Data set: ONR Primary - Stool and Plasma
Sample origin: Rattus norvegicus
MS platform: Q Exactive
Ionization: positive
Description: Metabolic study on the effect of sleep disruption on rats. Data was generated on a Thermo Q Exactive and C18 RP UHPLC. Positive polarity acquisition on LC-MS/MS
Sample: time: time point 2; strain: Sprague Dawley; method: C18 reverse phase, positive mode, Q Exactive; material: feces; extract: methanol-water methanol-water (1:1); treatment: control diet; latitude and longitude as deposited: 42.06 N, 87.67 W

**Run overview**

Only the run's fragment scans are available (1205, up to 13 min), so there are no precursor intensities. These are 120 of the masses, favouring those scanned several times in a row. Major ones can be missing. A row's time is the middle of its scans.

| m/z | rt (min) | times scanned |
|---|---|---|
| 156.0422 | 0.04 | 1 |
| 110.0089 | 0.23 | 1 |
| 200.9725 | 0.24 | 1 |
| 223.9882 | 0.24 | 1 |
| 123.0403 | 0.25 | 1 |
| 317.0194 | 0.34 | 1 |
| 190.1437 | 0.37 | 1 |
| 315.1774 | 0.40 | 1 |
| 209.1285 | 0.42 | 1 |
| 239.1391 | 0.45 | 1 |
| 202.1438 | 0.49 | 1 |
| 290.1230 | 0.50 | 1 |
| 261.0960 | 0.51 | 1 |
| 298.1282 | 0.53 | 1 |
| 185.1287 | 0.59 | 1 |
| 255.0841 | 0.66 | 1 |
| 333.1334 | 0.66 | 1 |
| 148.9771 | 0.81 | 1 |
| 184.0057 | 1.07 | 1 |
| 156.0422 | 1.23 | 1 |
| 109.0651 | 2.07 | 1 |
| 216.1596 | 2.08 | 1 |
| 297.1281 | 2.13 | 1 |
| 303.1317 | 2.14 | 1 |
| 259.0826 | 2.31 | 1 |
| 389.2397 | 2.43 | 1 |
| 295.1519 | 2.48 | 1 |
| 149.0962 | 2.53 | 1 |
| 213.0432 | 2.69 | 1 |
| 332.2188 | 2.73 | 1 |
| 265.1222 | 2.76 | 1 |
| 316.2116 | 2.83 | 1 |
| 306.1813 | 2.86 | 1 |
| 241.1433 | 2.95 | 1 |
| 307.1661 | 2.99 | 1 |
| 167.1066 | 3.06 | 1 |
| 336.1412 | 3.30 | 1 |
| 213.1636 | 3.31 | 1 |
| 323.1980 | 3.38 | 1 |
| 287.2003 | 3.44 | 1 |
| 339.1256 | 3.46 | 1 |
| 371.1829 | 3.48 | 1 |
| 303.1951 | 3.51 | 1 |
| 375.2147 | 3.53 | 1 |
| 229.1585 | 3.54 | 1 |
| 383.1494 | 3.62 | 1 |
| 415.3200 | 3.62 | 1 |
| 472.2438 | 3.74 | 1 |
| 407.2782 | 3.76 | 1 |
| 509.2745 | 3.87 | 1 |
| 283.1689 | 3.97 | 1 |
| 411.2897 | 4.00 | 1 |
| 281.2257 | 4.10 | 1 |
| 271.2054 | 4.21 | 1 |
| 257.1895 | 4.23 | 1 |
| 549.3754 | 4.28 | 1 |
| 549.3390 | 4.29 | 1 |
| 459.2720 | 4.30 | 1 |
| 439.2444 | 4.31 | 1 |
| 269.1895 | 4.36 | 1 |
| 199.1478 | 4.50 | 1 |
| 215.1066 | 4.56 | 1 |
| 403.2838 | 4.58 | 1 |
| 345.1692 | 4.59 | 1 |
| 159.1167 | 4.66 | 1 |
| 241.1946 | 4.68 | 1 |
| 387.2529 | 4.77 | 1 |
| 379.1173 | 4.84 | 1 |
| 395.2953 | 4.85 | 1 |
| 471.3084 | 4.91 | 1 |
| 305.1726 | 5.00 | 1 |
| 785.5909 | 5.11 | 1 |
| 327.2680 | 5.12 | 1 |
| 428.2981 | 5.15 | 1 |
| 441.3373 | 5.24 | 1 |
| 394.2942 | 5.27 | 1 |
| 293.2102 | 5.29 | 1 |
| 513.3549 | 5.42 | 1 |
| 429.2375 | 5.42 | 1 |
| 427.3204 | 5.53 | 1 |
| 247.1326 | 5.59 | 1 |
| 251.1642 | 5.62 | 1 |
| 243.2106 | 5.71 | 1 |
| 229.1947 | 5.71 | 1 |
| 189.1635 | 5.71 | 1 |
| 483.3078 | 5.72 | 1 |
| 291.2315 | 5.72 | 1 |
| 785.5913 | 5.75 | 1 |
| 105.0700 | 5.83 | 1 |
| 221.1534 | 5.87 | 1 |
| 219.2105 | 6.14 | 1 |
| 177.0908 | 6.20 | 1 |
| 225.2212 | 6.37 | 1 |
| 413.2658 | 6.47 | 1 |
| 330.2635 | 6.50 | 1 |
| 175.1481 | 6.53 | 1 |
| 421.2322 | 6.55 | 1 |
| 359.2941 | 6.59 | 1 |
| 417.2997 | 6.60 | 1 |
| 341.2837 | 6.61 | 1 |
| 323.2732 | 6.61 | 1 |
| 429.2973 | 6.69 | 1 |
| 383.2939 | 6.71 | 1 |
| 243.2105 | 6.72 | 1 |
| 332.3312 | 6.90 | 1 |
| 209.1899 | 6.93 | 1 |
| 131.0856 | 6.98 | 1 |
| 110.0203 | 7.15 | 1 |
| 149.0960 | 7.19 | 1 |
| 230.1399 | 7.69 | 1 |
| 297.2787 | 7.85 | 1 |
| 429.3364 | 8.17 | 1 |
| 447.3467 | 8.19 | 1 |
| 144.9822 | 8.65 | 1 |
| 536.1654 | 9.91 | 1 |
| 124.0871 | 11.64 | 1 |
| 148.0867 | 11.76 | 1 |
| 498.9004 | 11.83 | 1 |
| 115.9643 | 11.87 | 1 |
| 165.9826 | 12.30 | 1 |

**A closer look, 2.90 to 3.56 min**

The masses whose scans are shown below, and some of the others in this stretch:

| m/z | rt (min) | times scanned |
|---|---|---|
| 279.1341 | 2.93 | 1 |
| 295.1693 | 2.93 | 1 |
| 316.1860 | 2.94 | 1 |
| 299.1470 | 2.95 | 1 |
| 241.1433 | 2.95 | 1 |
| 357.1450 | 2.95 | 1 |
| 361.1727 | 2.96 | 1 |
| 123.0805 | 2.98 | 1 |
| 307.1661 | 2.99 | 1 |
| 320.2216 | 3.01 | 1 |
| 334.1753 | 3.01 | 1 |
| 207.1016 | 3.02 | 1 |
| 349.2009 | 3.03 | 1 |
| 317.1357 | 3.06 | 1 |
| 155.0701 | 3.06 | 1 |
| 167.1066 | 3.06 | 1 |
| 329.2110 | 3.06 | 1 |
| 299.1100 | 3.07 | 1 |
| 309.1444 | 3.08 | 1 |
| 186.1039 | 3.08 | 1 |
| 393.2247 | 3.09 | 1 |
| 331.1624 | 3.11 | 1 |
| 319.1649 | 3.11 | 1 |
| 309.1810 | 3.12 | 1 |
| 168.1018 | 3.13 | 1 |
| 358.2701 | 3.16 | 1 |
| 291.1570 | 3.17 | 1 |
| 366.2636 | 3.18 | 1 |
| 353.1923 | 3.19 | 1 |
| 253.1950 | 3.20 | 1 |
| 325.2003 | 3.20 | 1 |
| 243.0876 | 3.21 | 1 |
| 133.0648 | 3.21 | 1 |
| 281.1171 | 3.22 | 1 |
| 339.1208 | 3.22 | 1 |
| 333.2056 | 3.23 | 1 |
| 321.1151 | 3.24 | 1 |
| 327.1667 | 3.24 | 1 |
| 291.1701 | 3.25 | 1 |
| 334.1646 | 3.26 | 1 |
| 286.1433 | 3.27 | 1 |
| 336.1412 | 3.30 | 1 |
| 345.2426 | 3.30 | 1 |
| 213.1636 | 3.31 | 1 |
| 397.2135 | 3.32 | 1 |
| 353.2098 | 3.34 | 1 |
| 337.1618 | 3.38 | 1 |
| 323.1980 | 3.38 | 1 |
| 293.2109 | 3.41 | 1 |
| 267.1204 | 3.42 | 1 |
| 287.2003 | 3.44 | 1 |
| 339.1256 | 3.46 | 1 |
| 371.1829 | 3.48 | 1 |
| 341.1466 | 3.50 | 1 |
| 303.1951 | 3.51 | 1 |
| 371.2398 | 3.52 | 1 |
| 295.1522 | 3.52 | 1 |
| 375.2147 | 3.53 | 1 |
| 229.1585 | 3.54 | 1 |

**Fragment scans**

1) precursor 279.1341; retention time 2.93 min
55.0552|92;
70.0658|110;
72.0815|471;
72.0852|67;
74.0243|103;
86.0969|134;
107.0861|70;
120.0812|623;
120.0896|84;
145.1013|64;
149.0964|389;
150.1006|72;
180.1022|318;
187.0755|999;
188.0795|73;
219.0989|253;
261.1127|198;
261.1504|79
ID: Small ions: 149.0964 C10H13O+, 145.1013 C11H13+, 120.0812 C8H10N+, 107.0861 C8H11+, 86.0969 C5H12N+, 74.0243 C2H4NO2+, 70.0658 C4H8N+. Often a marker: 120.0812 (phenylalanine immonium); isomers are possible.

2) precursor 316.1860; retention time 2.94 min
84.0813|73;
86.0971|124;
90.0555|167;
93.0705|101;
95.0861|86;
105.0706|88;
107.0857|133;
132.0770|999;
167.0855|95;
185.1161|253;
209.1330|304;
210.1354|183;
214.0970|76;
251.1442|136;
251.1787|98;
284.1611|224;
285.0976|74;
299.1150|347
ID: Neutral losses: CH4O to 284.1611. Small ions: 107.0857 C8H11+, 95.0861 C7H11+, 93.0705 C7H9+, 90.0555 C3H8NO2+, 86.0971 C5H12N+, 84.0813 C5H10N+.

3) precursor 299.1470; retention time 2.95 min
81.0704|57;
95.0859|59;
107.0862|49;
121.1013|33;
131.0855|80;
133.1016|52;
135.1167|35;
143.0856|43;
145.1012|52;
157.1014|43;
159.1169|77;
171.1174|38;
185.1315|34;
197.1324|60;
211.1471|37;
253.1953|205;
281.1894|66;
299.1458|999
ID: Small ions: 171.1174 C13H15+, 159.1169 C12H15+, 157.1014 C12H13+, 145.1012 C11H13+, 143.0856 C11H11+, 135.1167 C10H15+, 133.1016 C10H13+, 131.0855 C10H11+, 121.1013 C9H13+, 107.0862 C8H11+, 95.0859 C7H11+, 81.0704 C6H9+.

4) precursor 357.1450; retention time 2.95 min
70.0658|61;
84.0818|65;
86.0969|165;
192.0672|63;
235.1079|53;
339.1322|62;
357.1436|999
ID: Tentative composition C19H21N2O5+. A better scan would help confirm this. Confidence 0.72.
Annotated peaks: 70.0658: C4H8N+; 84.0818: C5H10N+; 86.0969: C5H12N+; 235.1079: C12H15N2O3+; 357.1436: C19H21N2O5+ (precursor)

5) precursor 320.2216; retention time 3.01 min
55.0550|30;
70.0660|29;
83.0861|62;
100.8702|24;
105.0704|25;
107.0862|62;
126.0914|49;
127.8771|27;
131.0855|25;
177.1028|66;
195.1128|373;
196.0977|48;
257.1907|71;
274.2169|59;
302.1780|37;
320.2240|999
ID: Tentative composition C19H30NO3+. A better scan would help confirm this.

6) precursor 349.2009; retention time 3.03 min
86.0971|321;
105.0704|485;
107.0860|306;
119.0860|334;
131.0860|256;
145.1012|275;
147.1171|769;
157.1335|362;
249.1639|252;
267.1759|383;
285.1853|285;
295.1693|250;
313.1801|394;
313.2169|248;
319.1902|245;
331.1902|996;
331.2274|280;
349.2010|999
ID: Neutral losses: 2 H2O to 313.1801, 3 H2O to 295.1693, CH2O2 + H2O to 285.1853. Small ions: 157.1335 C8H17N2O+, 147.1171 C11H15+, 145.1012 C11H13+, 131.0860 C10H11+, 119.0860 C9H11+, 107.0860 C8H11+, 105.0704 C8H9+, 86.0971 C5H12N+. Often a marker: 86.0971 (leucine or isoleucine immonium); isomers are possible.

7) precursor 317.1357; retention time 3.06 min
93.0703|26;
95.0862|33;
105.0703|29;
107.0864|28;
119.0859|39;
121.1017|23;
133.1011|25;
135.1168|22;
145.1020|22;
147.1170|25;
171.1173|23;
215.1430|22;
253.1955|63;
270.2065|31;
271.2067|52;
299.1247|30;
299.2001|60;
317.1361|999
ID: Tentative composition C16H22NaO5+. A better scan would help confirm this. Confidence 0.75.
Annotated peaks: 93.0703: C7H9+; 95.0862: C7H11+; 105.0703: C8H9+; 107.0864: C8H11+; 119.0859: C9H11+; 121.1017: C9H13+; 133.1011: C10H13+; 135.1168: C10H15+; 145.1020: C11H13+; 147.1170: C11H15+; 171.1173: C13H15+; 215.1430: C15H19O+; 317.1361: C16H22NaO5+ (precursor)

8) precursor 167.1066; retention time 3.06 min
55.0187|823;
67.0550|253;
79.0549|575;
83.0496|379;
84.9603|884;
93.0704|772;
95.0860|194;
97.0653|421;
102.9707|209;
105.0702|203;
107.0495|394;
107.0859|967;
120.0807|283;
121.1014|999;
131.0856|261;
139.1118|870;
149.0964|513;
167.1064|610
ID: Neutral losses: H2O to 149.0964, CO to 139.1118, CH2O2 to 121.1014, C2H4O2 to 107.0859. Small ions: 149.0964 C10H13O+, 139.1118 C9H15O+, 121.1014 C9H13+, 120.0807 C8H10N+, 107.0859 C8H11+, 107.0495 C7H7O+, 105.0702 C8H9+, 97.0653 C6H9O+, 95.0860 C7H11+, 93.0704 C7H9+, 83.0496 C5H7O+, 79.0549 C6H7+. Often a marker: 120.0807 (phenylalanine immonium); isomers are possible.

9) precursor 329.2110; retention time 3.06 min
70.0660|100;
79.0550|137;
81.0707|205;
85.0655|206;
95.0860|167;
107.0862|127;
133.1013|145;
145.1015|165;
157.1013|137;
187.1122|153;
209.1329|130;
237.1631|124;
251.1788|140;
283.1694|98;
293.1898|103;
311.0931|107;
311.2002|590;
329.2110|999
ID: Neutral losses: 2 H2O to 293.1898, C2H6O to 283.1694. Small ions: 157.1013 C12H13+, 145.1015 C11H13+, 133.1013 C10H13+, 107.0862 C8H11+, 95.0860 C7H11+, 85.0655 C5H9O+.

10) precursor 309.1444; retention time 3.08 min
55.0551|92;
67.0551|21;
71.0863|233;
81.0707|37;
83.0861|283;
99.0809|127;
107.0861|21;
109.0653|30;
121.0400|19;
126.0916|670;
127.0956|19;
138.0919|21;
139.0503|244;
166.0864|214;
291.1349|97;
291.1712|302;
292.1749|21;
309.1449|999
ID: Likely formula C15H20N2O5 ([M+H]+, ion C15H21N2O5+). A better scan would help confirm this. Confidence 0.89.
Annotated peaks: 55.0551: C4H7+; 71.0863: C5H11+; 81.0707: C6H9+; 83.0861: C6H11+; 99.0809: C6H11O+; 109.0653: C7H9O+; 126.0916: C7H12NO+; 139.0503: C6H7N2O2+; 166.0864: C9H12NO2+; 291.1349: C15H19N2O4+ loss of H2O; 309.1449: C15H21N2O5+ (precursor)

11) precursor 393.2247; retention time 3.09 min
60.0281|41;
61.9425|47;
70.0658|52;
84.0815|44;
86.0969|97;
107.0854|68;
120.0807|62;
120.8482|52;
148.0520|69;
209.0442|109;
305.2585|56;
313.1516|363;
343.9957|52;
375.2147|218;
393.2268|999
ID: Neutral losses: H2O to 375.2147. Small ions: 120.0807 C8H10N+, 107.0854 C8H11+, 86.0969 C5H12N+, 70.0658 C4H8N+. Often a marker: 120.0807 (phenylalanine immonium), 86.0969 (leucine or isoleucine immonium); isomers are possible.

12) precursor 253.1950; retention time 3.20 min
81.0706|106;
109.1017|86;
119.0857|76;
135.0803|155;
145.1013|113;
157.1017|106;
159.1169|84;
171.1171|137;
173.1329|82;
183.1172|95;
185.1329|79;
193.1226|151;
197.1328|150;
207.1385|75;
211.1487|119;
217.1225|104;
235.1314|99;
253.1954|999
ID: The ion is C19H25+. A better scan would help confirm this. Confidence 0.97.
Candidates for C19H28O2 [M+H-2H2O]+, with the chance of each: 40% Dehydroepiandrosterone, CC12CCC3C(CC=C4CC(O)CCC43C)C1CCC2=O; 60% none of these
Annotated peaks: 81.0706: C6H9+; 109.1017: C8H13+; 119.0857: C9H11+; 145.1013: C11H13+; 157.1017: C12H13+ loss of C7H12; 159.1169: C12H15+ loss of C7H10; 171.1171: C13H15+ loss of C6H10; 173.1329: C13H17+ loss of C6H8; 183.1172: C14H15+ loss of C5H10; 185.1329: C14H17+ loss of C5H8; 197.1328: C15H17+ loss of C4H8; 211.1487: C16H19+ loss of C3H6; 253.1954: C19H25+ (precursor)

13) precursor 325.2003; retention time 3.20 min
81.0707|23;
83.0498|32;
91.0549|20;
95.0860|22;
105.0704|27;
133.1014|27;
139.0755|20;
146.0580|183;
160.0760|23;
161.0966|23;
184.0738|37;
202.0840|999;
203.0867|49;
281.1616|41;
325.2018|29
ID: Tentative composition C18H29O5+. A better scan would help confirm this. Confidence 0.73.

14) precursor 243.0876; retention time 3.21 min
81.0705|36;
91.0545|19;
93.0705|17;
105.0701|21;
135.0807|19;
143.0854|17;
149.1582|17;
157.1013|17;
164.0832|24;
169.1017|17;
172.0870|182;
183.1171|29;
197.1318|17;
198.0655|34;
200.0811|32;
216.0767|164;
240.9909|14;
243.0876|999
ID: Likely lumichrome, Cc1cc2nc3[nH]c(=O)[nH]c(=O)c3nc2cc1C (C12H10N4O2, [M+H]+). Confidence 0.88.
Candidates for C12H10N4O2 [M+H]+, with the chance of each: 88% lumichrome, Cc1cc2nc3[nH]c(=O)[nH]c(=O)c3nc2cc1C; 12% none of these
Annotated peaks: 91.0545: C7H7+; 105.0701: C8H9+; 172.0870: C10H10N3+ loss of C2HNO2; 216.0767: C11H10N3O2+ loss of HCN; 243.0876: C12H11N4O2+ (precursor)

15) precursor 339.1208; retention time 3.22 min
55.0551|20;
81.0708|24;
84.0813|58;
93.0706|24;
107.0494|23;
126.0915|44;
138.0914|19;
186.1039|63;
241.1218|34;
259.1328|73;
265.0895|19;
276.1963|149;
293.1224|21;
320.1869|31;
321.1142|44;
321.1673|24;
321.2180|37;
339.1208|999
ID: Small ions: 138.0914 C8H12NO+, 126.0915 C7H12NO+, 107.0494 C7H7O+, 84.0813 C5H10N+. Often a marker: 84.0813 (lysine or pipecolate immonium); isomers are possible.

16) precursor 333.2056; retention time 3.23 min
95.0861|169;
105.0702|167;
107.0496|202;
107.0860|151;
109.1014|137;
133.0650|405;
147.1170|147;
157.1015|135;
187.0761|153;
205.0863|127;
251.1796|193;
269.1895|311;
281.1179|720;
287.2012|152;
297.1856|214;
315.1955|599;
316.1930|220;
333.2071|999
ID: The ion is C20H29O4+. Confidence 0.97.
Annotated peaks: 95.0861: C7H11+; 105.0702: C8H9+; 107.0496: C7H7O+; 107.0860: C8H11+; 109.1014: C8H13+; 133.0650: C9H9O+; 147.1170: C11H15+; 157.1015: C12H13+; 187.0761: C12H11O2+; 205.0863: C12H13O3+; 251.1796: C19H23+; 287.2012: C19H27O2+ loss of CH2O2; 297.1856: C20H25O2+ loss of 2 H2O; 315.1955: C20H27O3+ loss of H2O; 333.2071: C20H29O4+ (precursor)

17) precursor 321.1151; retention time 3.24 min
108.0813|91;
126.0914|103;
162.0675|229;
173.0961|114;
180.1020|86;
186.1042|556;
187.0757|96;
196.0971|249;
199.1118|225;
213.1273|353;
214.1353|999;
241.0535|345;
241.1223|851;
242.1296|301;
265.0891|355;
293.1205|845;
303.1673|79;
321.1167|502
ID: Neutral losses: CO to 293.1205. Small ions: 173.0961 C12H13O+, 126.0914 C7H12NO+, 108.0813 C7H10N+.

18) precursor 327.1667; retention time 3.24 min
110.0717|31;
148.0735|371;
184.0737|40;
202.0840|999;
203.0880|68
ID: Tentative composition C17H24N2NaO3+. Confidence 0.69.
Annotated peaks: 148.0735: C7H11NNaO+; 202.0840: C10H13NNaO2+

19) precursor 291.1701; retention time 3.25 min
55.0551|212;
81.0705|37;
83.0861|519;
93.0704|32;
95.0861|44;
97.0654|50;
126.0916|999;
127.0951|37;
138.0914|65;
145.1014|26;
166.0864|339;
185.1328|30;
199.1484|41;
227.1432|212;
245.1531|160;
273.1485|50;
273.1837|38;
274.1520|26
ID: Tentative formulas, best first: C16H23N2O3+ 0.67. The first would be C16H22N2O3 as [M+H]+. Assuming C16H23N2O3+: assigned product ions: 199.1484 C15H19+, 166.0864 C9H12NO2+, 138.0914 C8H12NO+, 126.0916 C7H12NO+, 97.0654 C6H9O+, 95.0861 C7H11+, 83.0861 C6H11+, 55.0551 C4H7+.

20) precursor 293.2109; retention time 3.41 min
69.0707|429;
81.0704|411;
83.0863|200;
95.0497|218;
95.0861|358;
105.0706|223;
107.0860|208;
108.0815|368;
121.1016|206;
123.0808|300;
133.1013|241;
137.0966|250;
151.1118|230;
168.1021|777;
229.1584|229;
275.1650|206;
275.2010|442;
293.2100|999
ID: Neutral losses: H2O to 275.2010. Small ions: 151.1118 C10H15O+, 137.0966 C9H13O+, 133.1013 C10H13+, 123.0808 C8H11O+, 121.1016 C9H13+, 107.0860 C8H11+, 105.0706 C8H9+, 95.0861 C7H11+, 95.0497 C6H7O+, 81.0704 C6H9+.

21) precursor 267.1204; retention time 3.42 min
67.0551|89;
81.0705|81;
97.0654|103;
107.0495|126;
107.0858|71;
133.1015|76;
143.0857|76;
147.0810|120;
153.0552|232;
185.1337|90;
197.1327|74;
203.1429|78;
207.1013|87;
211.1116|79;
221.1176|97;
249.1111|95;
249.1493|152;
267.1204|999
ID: Neutral losses: H2O to 249.1111. Small ions: 143.0857 C11H11+, 107.0858 C8H11+, 97.0654 C6H9O+, 81.0705 C6H9+.

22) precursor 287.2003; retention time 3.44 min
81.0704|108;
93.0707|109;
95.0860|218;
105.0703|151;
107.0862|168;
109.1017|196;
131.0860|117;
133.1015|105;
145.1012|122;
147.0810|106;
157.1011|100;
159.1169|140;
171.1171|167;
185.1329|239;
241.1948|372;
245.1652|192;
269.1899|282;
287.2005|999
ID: Neutral losses: H2O to 269.1899, CH2O2 to 241.1948. Small ions: 171.1171 C13H15+, 159.1169 C12H15+, 157.1011 C12H13+, 145.1012 C11H13+, 133.1015 C10H13+, 131.0860 C10H11+, 109.1017 C8H13+, 107.0862 C8H11+, 105.0703 C8H9+, 95.0860 C7H11+, 81.0704 C6H9+.

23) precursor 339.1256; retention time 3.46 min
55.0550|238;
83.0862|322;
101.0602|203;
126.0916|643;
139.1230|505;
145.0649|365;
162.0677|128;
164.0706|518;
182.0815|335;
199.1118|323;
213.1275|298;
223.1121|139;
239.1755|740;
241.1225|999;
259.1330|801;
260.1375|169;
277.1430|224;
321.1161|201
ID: Tentative composition C17H23O5S+. Another ion of the same compound would help confirm this. Confidence 0.55.
Annotated peaks: 55.0550: C4H7+; 83.0862: C6H11+; 101.0602: C5H9O2+; 145.0649: C10H9O+; 162.0677: C10H10O2+•; 199.1118: C14H15O+; 213.1275: C15H17O+; 223.1121: C16H15O+; 241.1225: C16H17O2+; 259.1330: C16H19O3+ loss of CH4O2S; 321.1161: C17H21O4S+ loss of H2O

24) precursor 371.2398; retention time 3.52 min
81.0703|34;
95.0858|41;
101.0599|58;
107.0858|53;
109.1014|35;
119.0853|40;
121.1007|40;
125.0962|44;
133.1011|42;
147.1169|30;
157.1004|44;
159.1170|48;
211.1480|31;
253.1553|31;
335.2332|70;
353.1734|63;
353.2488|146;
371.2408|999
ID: Small ions: 159.1170 C12H15+, 147.1169 C11H15+, 133.1011 C10H13+, 125.0962 C8H13O+, 109.1014 C8H13+, 107.0858 C8H11+, 101.0599 C5H9O2+, 95.0858 C7H11+, 81.0703 C6H9+.

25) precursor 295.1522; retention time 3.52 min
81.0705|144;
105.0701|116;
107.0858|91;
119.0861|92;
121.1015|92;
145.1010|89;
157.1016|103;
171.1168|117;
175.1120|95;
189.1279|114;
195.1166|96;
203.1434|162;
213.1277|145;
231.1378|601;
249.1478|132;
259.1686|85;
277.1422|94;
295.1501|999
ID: Neutral losses: H2O to 277.1422, CH2O2 to 249.1478, CH2O2 + H2O to 231.1378. Small ions: 171.1168 C13H15+, 157.1016 C12H13+, 121.1015 C9H13+, 119.0861 C9H11+, 107.0858 C8H11+, 105.0701 C8H9+, 81.0705 C6H9+.

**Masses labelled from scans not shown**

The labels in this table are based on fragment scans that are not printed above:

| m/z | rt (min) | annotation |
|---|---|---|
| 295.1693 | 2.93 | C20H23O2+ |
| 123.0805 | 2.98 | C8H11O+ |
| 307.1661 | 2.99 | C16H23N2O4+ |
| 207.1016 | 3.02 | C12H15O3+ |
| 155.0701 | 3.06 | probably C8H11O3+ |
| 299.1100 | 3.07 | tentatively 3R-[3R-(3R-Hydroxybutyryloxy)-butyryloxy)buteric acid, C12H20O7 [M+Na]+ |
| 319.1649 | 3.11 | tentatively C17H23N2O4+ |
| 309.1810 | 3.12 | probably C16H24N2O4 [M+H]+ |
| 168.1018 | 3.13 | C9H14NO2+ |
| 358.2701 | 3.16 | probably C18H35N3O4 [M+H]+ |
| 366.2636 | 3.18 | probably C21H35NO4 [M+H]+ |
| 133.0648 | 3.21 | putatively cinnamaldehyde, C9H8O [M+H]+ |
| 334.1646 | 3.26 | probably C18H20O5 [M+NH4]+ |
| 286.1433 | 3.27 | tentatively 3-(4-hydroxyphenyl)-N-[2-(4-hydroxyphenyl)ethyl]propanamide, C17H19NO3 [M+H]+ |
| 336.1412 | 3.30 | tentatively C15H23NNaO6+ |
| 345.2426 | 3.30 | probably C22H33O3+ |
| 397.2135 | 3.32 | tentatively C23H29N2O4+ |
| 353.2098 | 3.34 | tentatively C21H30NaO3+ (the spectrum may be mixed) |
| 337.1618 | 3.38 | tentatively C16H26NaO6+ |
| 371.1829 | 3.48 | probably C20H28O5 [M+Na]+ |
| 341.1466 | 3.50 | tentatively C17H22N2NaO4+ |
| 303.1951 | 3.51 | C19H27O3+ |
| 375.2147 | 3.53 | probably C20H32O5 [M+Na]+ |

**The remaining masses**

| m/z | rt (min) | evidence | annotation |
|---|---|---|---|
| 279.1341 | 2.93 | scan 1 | unassigned |
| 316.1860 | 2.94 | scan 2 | unassigned |
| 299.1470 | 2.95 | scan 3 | unassigned |
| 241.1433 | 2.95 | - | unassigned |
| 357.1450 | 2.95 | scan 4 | tentatively C19H21N2O5+ |
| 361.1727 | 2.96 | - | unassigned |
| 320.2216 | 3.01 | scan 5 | tentatively C19H30NO3+ |
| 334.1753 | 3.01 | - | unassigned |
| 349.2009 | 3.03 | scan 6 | unassigned |
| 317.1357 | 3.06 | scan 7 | tentatively C16H22NaO5+ |
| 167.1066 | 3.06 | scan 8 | unassigned |
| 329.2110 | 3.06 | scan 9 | unassigned |
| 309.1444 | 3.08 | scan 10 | probably C15H20N2O5 [M+H]+ |
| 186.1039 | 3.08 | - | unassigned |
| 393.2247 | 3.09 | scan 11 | unassigned |
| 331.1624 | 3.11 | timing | probably [M+Na]+ of the molecule that gives 309.1810 (C16H24N2O4) |
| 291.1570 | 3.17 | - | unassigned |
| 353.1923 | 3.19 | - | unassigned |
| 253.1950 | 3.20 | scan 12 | probably C19H25+ |
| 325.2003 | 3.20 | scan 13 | tentatively C18H29O5+ |
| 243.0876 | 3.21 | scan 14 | likely lumichrome, C12H10N4O2 [M+H]+ |
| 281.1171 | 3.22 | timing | probably [M+H-2H2O]+ of the molecule that gives 334.1646 (C18H20O5) |
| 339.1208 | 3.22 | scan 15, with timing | probably [M+Na]+ of the molecule that gives 334.1646 (C18H20O5) |
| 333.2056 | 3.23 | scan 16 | C20H29O4+ |
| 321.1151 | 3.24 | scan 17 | unassigned |
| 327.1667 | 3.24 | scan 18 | tentatively C17H24N2NaO3+ |
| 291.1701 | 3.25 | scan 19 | unassigned |
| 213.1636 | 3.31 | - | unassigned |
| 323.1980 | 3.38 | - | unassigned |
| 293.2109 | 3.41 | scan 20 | unassigned |
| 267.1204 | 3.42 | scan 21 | unassigned |
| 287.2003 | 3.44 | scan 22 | unassigned |
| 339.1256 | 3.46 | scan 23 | tentatively C17H23O5S+ |
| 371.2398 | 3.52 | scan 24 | unassigned |
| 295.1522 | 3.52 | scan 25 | unassigned |
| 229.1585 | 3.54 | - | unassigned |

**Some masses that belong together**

- At 3.12 min, 2 masses probably come from one molecule, C16H24N2O4: 309.1810 [M+H]+ and 331.1624 [M+Na]+.
- At 3.26 min, 3 masses probably come from one molecule, C18H20O5: 334.1646 [M+NH4]+, 339.1208 [M+Na]+ and 281.1171 [M+H-2H2O]+.